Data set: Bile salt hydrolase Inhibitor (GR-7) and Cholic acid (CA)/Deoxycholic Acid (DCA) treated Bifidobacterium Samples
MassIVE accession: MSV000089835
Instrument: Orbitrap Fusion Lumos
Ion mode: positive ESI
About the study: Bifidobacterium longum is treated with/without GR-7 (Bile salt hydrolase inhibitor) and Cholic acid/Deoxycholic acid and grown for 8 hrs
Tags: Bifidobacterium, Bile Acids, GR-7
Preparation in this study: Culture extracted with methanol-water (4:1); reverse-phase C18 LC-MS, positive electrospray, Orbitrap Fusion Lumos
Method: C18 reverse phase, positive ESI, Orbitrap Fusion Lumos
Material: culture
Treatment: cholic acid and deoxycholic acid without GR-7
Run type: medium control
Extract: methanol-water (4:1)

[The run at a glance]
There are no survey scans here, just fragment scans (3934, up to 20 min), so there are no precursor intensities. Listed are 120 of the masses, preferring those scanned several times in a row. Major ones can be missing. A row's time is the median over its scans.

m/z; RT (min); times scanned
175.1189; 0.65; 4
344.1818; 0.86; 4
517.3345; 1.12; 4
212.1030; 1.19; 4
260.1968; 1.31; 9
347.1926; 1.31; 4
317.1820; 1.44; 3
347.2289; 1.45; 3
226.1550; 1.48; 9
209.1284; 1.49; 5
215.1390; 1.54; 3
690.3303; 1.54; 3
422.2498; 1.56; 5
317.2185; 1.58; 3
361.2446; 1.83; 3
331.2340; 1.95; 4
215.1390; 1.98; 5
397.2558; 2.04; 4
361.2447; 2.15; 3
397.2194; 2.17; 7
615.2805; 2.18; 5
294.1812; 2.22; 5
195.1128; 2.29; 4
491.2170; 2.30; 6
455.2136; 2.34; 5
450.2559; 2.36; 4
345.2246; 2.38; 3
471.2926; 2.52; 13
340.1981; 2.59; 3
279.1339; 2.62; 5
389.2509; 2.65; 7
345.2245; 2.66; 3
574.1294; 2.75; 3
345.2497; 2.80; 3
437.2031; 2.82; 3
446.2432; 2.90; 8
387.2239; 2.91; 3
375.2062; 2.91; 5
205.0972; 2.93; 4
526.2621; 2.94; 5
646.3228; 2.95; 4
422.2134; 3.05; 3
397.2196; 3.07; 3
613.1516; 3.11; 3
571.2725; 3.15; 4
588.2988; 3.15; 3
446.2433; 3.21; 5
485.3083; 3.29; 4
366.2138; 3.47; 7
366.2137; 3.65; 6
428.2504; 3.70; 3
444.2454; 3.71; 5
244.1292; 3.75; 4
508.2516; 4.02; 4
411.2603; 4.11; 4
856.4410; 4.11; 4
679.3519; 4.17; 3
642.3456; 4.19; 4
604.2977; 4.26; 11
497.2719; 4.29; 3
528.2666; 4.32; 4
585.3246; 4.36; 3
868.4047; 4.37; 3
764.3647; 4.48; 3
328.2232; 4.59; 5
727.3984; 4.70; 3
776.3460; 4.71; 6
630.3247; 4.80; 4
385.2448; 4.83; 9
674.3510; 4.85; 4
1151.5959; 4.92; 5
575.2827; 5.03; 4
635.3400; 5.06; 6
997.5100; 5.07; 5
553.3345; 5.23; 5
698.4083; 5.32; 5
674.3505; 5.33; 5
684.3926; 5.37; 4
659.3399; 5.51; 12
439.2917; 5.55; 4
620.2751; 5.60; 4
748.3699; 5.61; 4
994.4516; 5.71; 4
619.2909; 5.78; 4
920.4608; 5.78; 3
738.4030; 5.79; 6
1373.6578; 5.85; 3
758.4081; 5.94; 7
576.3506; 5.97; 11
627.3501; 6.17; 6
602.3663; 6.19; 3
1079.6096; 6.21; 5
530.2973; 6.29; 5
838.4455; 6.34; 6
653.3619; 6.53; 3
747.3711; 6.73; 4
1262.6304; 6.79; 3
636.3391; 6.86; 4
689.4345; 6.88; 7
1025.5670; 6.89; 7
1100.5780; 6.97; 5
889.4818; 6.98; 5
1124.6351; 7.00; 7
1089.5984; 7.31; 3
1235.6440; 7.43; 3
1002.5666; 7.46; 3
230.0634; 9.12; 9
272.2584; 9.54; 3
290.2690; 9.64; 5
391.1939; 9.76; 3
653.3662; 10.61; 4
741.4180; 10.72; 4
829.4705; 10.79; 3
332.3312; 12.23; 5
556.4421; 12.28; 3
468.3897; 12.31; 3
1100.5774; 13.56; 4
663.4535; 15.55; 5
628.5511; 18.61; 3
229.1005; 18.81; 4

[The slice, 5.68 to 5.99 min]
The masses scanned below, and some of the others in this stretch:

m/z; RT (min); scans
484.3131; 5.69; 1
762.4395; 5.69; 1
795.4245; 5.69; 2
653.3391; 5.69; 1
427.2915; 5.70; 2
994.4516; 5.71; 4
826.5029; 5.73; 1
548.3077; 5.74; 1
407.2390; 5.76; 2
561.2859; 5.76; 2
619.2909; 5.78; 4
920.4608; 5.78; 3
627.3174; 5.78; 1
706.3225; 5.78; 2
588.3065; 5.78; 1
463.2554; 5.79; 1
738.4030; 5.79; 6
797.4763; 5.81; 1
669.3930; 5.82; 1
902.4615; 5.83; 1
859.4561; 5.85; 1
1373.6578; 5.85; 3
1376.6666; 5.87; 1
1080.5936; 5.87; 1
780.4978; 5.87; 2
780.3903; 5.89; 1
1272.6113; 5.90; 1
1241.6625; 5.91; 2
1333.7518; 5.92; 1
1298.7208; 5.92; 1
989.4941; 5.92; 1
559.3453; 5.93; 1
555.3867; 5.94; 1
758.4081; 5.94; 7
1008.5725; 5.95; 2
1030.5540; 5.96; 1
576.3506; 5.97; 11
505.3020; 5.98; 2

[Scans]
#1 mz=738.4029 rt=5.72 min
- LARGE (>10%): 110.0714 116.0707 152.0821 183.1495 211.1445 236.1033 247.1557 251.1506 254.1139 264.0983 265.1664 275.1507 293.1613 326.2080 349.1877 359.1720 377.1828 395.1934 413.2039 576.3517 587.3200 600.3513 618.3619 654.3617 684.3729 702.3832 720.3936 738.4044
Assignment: Ion C34H56N7O11+, likely [M+H]+ of C34H55N7O11; structure open. (p = 0.76).
Peak assignments: m/z 738.4044 precursor; m/z 720.3936 C34H54N7O10+; m/z 702.3832 C34H52N7O9+; m/z 684.3729 C34H50N7O8+; m/z 654.3617 C33H48N7O7+; m/z 359.1720 C18H23N4O4+; m/z 349.1877 C17H25N4O4+; m/z 293.1613 C14H21N4O3+; m/z 275.1507 C14H19N4O2+; m/z 265.1664 C13H21N4O2+; m/z 251.1506 C12H19N4O2+; m/z 247.1557 C13H19N4O+; m/z 236.1033 C11H14N3O3+; m/z 211.1445 C11H19N2O2+; m/z 183.1495 C10H19N2O+; m/z 152.0821 C7H10N3O+; m/z 116.0707 C5H10NO2+; m/z 110.0714 C5H8N3+

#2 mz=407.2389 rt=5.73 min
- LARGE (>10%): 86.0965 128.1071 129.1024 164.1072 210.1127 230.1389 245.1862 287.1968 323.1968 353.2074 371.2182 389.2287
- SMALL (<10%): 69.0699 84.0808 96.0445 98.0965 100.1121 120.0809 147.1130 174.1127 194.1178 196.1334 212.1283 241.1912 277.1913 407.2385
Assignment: Ion C18H35N2O8+, likely [M+H]+ of C18H34N2O8; structure open. (p = 0.95).
Peak assignments: m/z 407.2385 precursor; m/z 389.2287 C18H33N2O7+; m/z 371.2182 C18H31N2O6+; m/z 353.2074 C18H29N2O5+; m/z 323.1968 C17H27N2O4+; m/z 287.1968 C14H27N2O4+; m/z 277.1913 C16H25N2O2+; m/z 245.1862 C12H25N2O3+; m/z 241.1912 C13H25N2O2+; m/z 230.1389 C11H20NO4+; m/z 212.1283 C11H18NO3+; m/z 210.1127 C11H16NO3+; m/z 196.1334 C11H18NO2+; m/z 194.1178 C11H16NO2+; m/z 174.1127 C8H16NO3+; m/z 164.1072 C10H14NO+; m/z 147.1130 C6H15N2O2+; m/z 129.1024 C6H13N2O+; m/z 128.1071 C7H14NO+; m/z 120.0809 C8H10N+; m/z 100.1121 C6H14N+; m/z 98.0965 C6H12N+; m/z 96.0445 C5H6NO+; m/z 86.0965 C5H12N+; m/z 84.0808 C5H10N+; m/z 69.0699 C5H9+

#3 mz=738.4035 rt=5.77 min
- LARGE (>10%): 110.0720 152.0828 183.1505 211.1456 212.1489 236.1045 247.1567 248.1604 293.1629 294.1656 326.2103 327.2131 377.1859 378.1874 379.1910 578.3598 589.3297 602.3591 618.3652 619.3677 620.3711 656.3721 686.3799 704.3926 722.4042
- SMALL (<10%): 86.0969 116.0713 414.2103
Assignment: Best ion formula, uncertain: C34H56N7O11+. A better scan would help confirm this.

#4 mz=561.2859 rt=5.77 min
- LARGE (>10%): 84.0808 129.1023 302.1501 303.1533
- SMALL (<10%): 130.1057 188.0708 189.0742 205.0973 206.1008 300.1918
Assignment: Best ion formula, uncertain: C27H41N6O5S+. A better scan would help confirm this. (p = 0.89).
Peak assignments: m/z 302.1501 C16H20N3O3+; m/z 300.1918 C14H26N3O4+; m/z 205.0973 C11H13N2O2+; m/z 188.0708 C11H10NO2+; m/z 129.1023 C6H13N2O+; m/z 84.0808 C5H10N+

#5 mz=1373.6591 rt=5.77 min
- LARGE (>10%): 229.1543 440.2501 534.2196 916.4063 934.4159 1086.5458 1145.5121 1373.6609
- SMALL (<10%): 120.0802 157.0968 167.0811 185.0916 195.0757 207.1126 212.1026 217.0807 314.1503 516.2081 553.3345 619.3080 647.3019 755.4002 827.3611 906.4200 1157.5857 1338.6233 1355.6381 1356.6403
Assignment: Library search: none. No confident formula. Small ions: 167.0811 C8H11N2O2+, 157.0968 C7H13N2O2+.

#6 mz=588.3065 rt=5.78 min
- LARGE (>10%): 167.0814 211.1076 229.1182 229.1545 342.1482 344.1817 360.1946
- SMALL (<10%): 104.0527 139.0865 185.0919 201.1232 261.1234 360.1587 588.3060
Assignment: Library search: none. Candidate ion formulas, none certain: C34H42N3O6+ 0.38. Small ions: 167.0814 C8H11N2O2+, 139.0865 C7H11N2O+.

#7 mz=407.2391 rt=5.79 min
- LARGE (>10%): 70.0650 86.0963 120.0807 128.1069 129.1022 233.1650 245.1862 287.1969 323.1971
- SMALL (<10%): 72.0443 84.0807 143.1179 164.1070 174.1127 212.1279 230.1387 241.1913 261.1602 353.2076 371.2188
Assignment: Ion C18H35N2O8+, likely [M+H]+ of C18H34N2O8; structure open. A better scan would help confirm this. (p = 0.90).
Peak assignments: m/z 353.2076 C18H29N2O5+; m/z 323.1971 C17H27N2O4+; m/z 287.1969 C14H27N2O4+; m/z 261.1602 C15H21N2O2+; m/z 245.1862 C12H25N2O3+; m/z 241.1913 C13H25N2O2+; m/z 230.1387 C11H20NO4+; m/z 212.1279 C11H18NO3+; m/z 174.1127 C8H16NO3+; m/z 164.1070 C10H14NO+; m/z 143.1179 C7H15N2O+; m/z 129.1022 C6H13N2O+; m/z 128.1069 C7H14NO+; m/z 120.0807 C8H10N+; m/z 86.0963 C5H12N+; m/z 84.0807 C5H10N+; m/z 72.0443 C3H6NO+; m/z 70.0650 C4H8N+

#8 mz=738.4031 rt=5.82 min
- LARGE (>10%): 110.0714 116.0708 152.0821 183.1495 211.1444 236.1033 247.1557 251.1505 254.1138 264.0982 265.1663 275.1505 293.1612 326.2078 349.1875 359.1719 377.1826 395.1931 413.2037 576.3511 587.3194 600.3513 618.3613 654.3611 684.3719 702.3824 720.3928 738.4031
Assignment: Ion C34H56N7O11+, likely [M+H]+ of C34H55N7O11; structure open. (p = 0.76).
Peak assignments: m/z 738.4031 precursor; m/z 720.3928 C34H54N7O10+; m/z 702.3824 C34H52N7O9+; m/z 684.3719 C34H50N7O8+; m/z 618.3613 C30H48N7O7+; m/z 576.3511 C28H46N7O6+; m/z 413.2037 C18H29N4O7+; m/z 395.1931 C18H27N4O6+; m/z 377.1826 C18H25N4O5+; m/z 359.1719 C18H23N4O4+; m/z 349.1875 C17H25N4O4+; m/z 293.1612 C14H21N4O3+; m/z 275.1505 C14H19N4O2+; m/z 265.1663 C13H21N4O2+; m/z 251.1505 C12H19N4O2+; m/z 247.1557 C13H19N4O+; m/z 236.1033 C11H14N3O3+; m/z 211.1444 C11H19N2O2+; m/z 183.1495 C10H19N2O+; m/z 152.0821 C7H10N3O+; m/z 116.0708 C5H10NO2+; m/z 110.0714 C5H8N3+

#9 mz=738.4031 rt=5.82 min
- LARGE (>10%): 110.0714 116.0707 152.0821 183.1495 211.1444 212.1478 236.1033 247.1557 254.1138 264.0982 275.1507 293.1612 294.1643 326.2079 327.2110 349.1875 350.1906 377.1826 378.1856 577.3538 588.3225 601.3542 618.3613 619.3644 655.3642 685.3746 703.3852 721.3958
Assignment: Ion C34H56N7O11+, likely [M+H]+ of C34H55N7O11; structure open. A better scan would help confirm this. (p = 0.72).
Peak assignments: m/z 685.3746 C31H53N6O11+; m/z 655.3642 C30H51N6O10+; m/z 619.3644 C27H51N6O10+; m/z 618.3613 C30H48N7O7+; m/z 601.3542 C27H49N6O9+; m/z 588.3225 C26H46N5O10+; m/z 577.3538 C25H49N6O9+; m/z 378.1856 C27H24NO+; m/z 377.1826 C18H25N4O5+; m/z 350.1906 C26H24N+; m/z 349.1875 C17H25N4O4+; m/z 327.2110 C25H27+; m/z 293.1612 C14H21N4O3+; m/z 275.1507 C14H19N4O2+; m/z 247.1557 C13H19N4O+; m/z 236.1033 C11H14N3O3+; m/z 211.1444 C11H19N2O2+; m/z 183.1495 C10H19N2O+; m/z 152.0821 C7H10N3O+; m/z 116.0707 C5H10NO2+; m/z 110.0714 C5H8N3+

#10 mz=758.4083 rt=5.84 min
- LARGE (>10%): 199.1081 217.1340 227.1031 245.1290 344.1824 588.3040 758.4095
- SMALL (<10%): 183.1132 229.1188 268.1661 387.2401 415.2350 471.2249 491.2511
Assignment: Ion C37H56N7O10+, likely [M+H]+ of C37H55N7O10; structure open. (p = 0.85).
Structure candidates for C37H55N7O10 [M+H]+, most likely first: CC(NC(=O)C(N)C(C)C)C(=O)N1CCCC1C(=O)NC(Cc1ccccc1)C(=O)N1CCCC1C(=O)NC(CCC(=O)O)C(=O)NC(C(=O)O)C(C)C (in silico): 0.22; something else: 0.78
Peak assignments: m/z 758.4095 precursor; m/z 268.1661 C13H22N3O3+; m/z 245.1290 C14H17N2O2+; m/z 217.1340 C13H17N2O+; m/z 199.1081 C9H15N2O3+; m/z 183.1132 C9H15N2O2+

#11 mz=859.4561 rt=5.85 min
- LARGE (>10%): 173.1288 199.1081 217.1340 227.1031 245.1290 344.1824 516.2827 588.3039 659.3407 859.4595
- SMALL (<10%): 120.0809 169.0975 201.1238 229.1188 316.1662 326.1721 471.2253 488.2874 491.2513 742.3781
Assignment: Ion C41H63N8O12+, likely [M+H]+ of C41H62N8O12; structure open. (p = 0.86).
Peak assignments: m/z 859.4595 precursor; m/z 491.2513 C25H31N8O3+; m/z 488.2874 C25H38N5O5+; m/z 471.2253 C25H27N8O2+; m/z 326.1721 C16H20N7O+; m/z 316.1662 C17H22N3O3+; m/z 245.1290 C14H17N2O2+; m/z 217.1340 C13H17N2O+; m/z 201.1238 C9H17N2O3+; m/z 199.1081 C9H15N2O3+; m/z 173.1288 C8H17N2O2+; m/z 169.0975 C8H13N2O2+; m/z 120.0809 C8H10N+

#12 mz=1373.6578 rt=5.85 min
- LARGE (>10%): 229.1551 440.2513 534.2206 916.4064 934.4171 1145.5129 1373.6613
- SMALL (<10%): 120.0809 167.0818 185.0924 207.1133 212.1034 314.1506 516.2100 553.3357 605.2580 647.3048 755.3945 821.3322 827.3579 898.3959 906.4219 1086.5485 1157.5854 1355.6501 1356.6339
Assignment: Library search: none. No confident formula. Small ions: 167.0818 C8H11N2O2+, 120.0809 C8H10N+.

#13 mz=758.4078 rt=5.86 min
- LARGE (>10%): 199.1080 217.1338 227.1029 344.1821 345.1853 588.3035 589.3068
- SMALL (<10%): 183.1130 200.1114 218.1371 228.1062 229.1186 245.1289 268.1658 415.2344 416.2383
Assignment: Ion C37H56N7O10+, likely [M+H]+ of C37H55N7O10; structure open. (p = 0.85). Likely class: Carboxylic acids and derivatives.
Structure candidates for C37H55N7O10 [M+H]+, most likely first: CC(NC(=O)C(N)C(C)C)C(=O)N1CCCC1C(=O)NC(Cc1ccccc1)C(=O)N1CCCC1C(=O)NC(CCC(=O)O)C(=O)NC(C(=O)O)C(C)C (in silico): 0.22; something else: 0.78
Peak assignments: m/z 589.3068 C24H43N7O10+•; m/z 588.3035 C29H42N5O8+; m/z 416.2383 C19H34N3O7+; m/z 415.2344 C22H31N4O4+; m/z 345.1853 C24H25O2+; m/z 268.1658 C13H22N3O3+; m/z 245.1289 C14H17N2O2+; m/z 217.1338 C13H17N2O+; m/z 199.1080 C9H15N2O3+; m/z 183.1130 C9H15N2O2+

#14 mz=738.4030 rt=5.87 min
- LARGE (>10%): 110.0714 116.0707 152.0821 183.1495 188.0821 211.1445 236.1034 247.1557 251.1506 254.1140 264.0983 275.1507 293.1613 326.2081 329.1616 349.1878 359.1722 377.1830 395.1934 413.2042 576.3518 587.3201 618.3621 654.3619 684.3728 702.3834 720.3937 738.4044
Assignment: Ion C34H56N7O11+, likely [M+H]+ of C34H55N7O11; structure open. (p = 0.75).
Peak assignments: m/z 738.4044 precursor; m/z 720.3937 C34H54N7O10+; m/z 702.3834 C34H52N7O9+; m/z 684.3728 C34H50N7O8+; m/z 654.3619 C33H48N7O7+; m/z 413.2042 C20H31NO8+•; m/z 377.1830 C20H27NO6+•; m/z 293.1613 C14H21N4O3+; m/z 275.1507 C14H19N4O2+; m/z 251.1506 C12H19N4O2+; m/z 247.1557 C13H19N4O+; m/z 236.1034 C11H14N3O3+; m/z 211.1445 C11H19N2O2+; m/z 188.0821 C10H10N3O+; m/z 183.1495 C10H19N2O+; m/z 152.0821 C7H10N3O+; m/z 116.0707 C5H10NO2+; m/z 110.0714 C5H8N3+

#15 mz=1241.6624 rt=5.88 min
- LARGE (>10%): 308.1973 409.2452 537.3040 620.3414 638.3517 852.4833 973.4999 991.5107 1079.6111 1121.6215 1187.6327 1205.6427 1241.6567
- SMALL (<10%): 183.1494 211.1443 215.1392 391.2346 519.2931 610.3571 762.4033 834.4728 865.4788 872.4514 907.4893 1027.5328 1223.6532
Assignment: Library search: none. No confident formula. Losses from the precursor: 2 H2O to 1205.6427, 3 H2O to 1187.6327, C6H10O5 to 1079.6111.

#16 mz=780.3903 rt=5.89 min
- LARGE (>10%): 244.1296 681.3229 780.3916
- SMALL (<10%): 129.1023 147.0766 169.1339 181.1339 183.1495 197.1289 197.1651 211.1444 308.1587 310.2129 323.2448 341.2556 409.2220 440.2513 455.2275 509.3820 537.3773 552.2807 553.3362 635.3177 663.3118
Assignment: Elutes with scan 10, and the two masses fit one molecule, C37H55N7O10, as [M+H]+ there and [M+Na]+ here. So this ion is probably C37H55N7NaO10+.
Structure candidates for C37H55N7O10 [M+Na]+, most likely first: CC(NC(=O)C(N)C(C)C)C(=O)N1CCCC1C(=O)NC(Cc1ccccc1)C(=O)N1CCCC1C(=O)NC(CCC(=O)O)C(=O)NC(C(=O)O)C(C)C (in silico): 0.17; something else: 0.83
Peak assignments: m/z 780.3916 precursor; m/z 341.2556 C20H34N2NaO+; m/z 310.2129 C16H28N3O3+; m/z 211.1444 C11H19N2O2+; m/z 197.1651 C11H21N2O+; m/z 197.1289 C10H17N2O2+; m/z 183.1495 C10H19N2O+; m/z 181.1339 C10H17N2O+; m/z 169.1339 C9H17N2O+; m/z 147.0766 C5H11N2O3+; m/z 129.1023 C6H13N2O+

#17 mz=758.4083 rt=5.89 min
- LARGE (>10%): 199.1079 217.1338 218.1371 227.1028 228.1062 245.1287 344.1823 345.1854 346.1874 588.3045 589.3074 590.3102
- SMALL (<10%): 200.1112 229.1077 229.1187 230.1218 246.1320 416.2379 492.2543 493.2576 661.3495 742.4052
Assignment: Ion C37H56N7O10+, likely [M+H]+ of C37H55N7O10; structure open. (p = 0.82). Likely class: Carboxylic acids and derivatives. A better scan would help confirm this.
Structure candidates for C37H55N7O10 [M+H]+, most likely first: CC(NC(=O)C(N)C(C)C)C(=O)N1CCCC1C(=O)NC(Cc1ccccc1)C(=O)N1CCCC1C(=O)NC(CCC(=O)O)C(=O)NC(C(=O)O)C(C)C (in silico): 0.18; something else: 0.82
Peak assignments: m/z 589.3074 C24H43N7O10+•; m/z 588.3045 C31H44N2O9+•; m/z 493.2576 C30H37O6+; m/z 492.2543 C21H38N3O10+; m/z 346.1874 C17H24N5O3+; m/z 345.1854 C24H25O2+; m/z 245.1287 C14H17N2O2+; m/z 227.1028 C10H15N2O4+; m/z 217.1338 C13H17N2O+; m/z 199.1079 C9H15N2O3+

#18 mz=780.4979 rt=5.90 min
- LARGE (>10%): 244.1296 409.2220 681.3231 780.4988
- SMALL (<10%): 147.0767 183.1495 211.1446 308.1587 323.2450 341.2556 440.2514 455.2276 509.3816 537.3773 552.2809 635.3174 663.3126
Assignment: Ion formula C37H66N9O9+; adduct and structure open.

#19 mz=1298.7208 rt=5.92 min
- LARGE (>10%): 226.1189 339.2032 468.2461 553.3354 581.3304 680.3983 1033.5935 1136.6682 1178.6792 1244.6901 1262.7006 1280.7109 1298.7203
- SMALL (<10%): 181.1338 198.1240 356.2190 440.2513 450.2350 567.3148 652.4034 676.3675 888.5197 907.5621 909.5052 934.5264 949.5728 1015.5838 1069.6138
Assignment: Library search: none. No confident formula. Losses from the precursor: H2O to 1280.7109, 2 H2O to 1262.7006, 3 H2O to 1244.6901, C6H10O5 to 1136.6682.

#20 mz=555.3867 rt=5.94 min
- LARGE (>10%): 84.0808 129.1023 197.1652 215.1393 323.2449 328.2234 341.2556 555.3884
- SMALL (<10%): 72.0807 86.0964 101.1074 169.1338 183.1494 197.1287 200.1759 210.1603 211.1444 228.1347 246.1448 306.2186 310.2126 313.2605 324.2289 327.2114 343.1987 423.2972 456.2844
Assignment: Ion C27H51N6O6+, likely [M+H]+ of C27H50N6O6; structure open. (p = 0.99). Likely class: Polypeptides.
Peak assignments: m/z 555.3884 precursor; m/z 423.2972 C22H39N4O4+; m/z 328.2234 C16H30N3O4+; m/z 324.2289 C17H30N3O3+; m/z 313.2605 C16H33N4O2+; m/z 310.2126 C16H28N3O3+; m/z 246.1448 C10H20N3O4+; m/z 228.1347 C10H18N3O3+; m/z 215.1393 C10H19N2O3+; m/z 211.1444 C11H19N2O2+; m/z 210.1603 C11H20N3O+; m/z 200.1759 C10H22N3O+; m/z 197.1652 C11H21N2O+; m/z 197.1287 C10H17N2O2+; m/z 183.1494 C10H19N2O+; m/z 169.1338 C9H17N2O+; m/z 129.1023 C6H13N2O+; m/z 101.1074 C5H13N2+; m/z 86.0964 C5H12N+; m/z 84.0808 C5H10N+; m/z 72.0807 C4H10N+

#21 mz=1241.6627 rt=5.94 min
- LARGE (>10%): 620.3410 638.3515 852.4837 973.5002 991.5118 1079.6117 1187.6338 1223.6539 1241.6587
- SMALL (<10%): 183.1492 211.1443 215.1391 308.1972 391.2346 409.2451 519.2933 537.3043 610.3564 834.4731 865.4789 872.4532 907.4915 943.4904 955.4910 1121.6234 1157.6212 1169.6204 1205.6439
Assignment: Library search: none. No confident formula. Losses from the precursor: H2O to 1223.6539, C6H10O5 to 1079.6117.

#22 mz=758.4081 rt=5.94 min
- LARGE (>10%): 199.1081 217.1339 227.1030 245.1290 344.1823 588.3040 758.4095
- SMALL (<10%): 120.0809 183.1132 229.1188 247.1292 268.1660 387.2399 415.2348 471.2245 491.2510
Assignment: Ion C37H56N7O10+, likely [M+H]+ of C37H55N7O10; structure open. (p = 0.86).
Structure candidates for C37H55N7O10 [M+H]+, most likely first: CC(NC(=O)C(N)C(C)C)C(=O)N1CCCC1C(=O)NC(Cc1ccccc1)C(=O)N1CCCC1C(=O)NC(CCC(=O)O)C(=O)NC(C(=O)O)C(C)C (in silico): 0.22; something else: 0.78
Peak assignments: m/z 758.4095 precursor; m/z 471.2245 C24H31N4O6+; m/z 268.1660 C13H22N3O3+; m/z 245.1290 C14H17N2O2+; m/z 217.1339 C13H17N2O+; m/z 199.1081 C9H15N2O3+; m/z 183.1132 C9H15N2O2+; m/z 120.0809 C8H10N+

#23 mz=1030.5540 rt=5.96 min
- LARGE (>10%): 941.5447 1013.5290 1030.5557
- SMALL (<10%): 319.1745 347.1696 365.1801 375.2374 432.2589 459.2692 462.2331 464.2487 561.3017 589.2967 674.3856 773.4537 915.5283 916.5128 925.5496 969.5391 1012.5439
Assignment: Best ion formula, uncertain: C46H77N11NaO14+. (p = 0.69).
Peak assignments: m/z 1030.5557 precursor; m/z 1013.5290 C46H74N10NaO14+; m/z 1012.5439 C46H75N11NaO13+; m/z 969.5391 C45H74N10NaO12+

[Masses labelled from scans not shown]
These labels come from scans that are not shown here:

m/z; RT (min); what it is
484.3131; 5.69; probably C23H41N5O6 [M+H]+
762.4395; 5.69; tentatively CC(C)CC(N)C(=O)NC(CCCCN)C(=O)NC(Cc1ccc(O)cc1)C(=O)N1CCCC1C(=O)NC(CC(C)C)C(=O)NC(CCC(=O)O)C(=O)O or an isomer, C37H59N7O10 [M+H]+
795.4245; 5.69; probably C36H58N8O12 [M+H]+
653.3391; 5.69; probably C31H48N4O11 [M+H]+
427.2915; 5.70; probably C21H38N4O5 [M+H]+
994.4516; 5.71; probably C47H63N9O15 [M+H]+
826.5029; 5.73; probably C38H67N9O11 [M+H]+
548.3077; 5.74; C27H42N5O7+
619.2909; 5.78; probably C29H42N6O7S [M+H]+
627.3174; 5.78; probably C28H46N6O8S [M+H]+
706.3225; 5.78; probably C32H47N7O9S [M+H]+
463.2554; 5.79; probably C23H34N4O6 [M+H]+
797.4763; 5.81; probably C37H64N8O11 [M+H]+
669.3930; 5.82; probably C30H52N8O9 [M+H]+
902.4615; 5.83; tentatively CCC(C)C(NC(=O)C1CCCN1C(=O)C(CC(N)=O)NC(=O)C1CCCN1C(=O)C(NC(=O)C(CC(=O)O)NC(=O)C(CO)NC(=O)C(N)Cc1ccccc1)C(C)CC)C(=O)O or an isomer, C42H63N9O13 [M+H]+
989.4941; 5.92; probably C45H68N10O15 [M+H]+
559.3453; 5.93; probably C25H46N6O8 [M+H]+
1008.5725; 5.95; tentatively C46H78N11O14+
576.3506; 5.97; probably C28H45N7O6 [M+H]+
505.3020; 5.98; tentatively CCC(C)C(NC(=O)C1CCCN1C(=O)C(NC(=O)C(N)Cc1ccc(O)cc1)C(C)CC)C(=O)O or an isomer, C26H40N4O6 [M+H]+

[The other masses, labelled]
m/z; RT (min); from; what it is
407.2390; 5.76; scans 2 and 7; probably C18H34N2O8 [M+H]+
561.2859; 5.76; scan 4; tentatively C27H41N6O5S+
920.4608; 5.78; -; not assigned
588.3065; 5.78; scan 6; not assigned
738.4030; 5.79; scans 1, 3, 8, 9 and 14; probably C34H55N7O11 [M+H]+
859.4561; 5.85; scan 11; probably C41H62N8O12 [M+H]+
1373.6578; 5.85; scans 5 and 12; not assigned
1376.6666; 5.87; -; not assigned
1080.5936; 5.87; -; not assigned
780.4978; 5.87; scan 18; probably C37H66N9O9+
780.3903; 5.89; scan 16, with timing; probably [M+Na]+ of the molecule that gives 758.4081 (C37H55N7O10)
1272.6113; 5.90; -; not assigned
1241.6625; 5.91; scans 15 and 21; not assigned
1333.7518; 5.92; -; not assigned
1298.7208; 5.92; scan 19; not assigned
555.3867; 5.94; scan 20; probably C27H50N6O6 [M+H]+
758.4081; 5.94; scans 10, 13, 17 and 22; probably C37H55N7O10 [M+H]+
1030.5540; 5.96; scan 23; tentatively C46H77N11NaO14+

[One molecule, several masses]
- At 5.94 min, 2 masses probably come from one molecule, C37H55N7O10: 758.4081 [M+H]+ and 780.3903 [M+Na]+.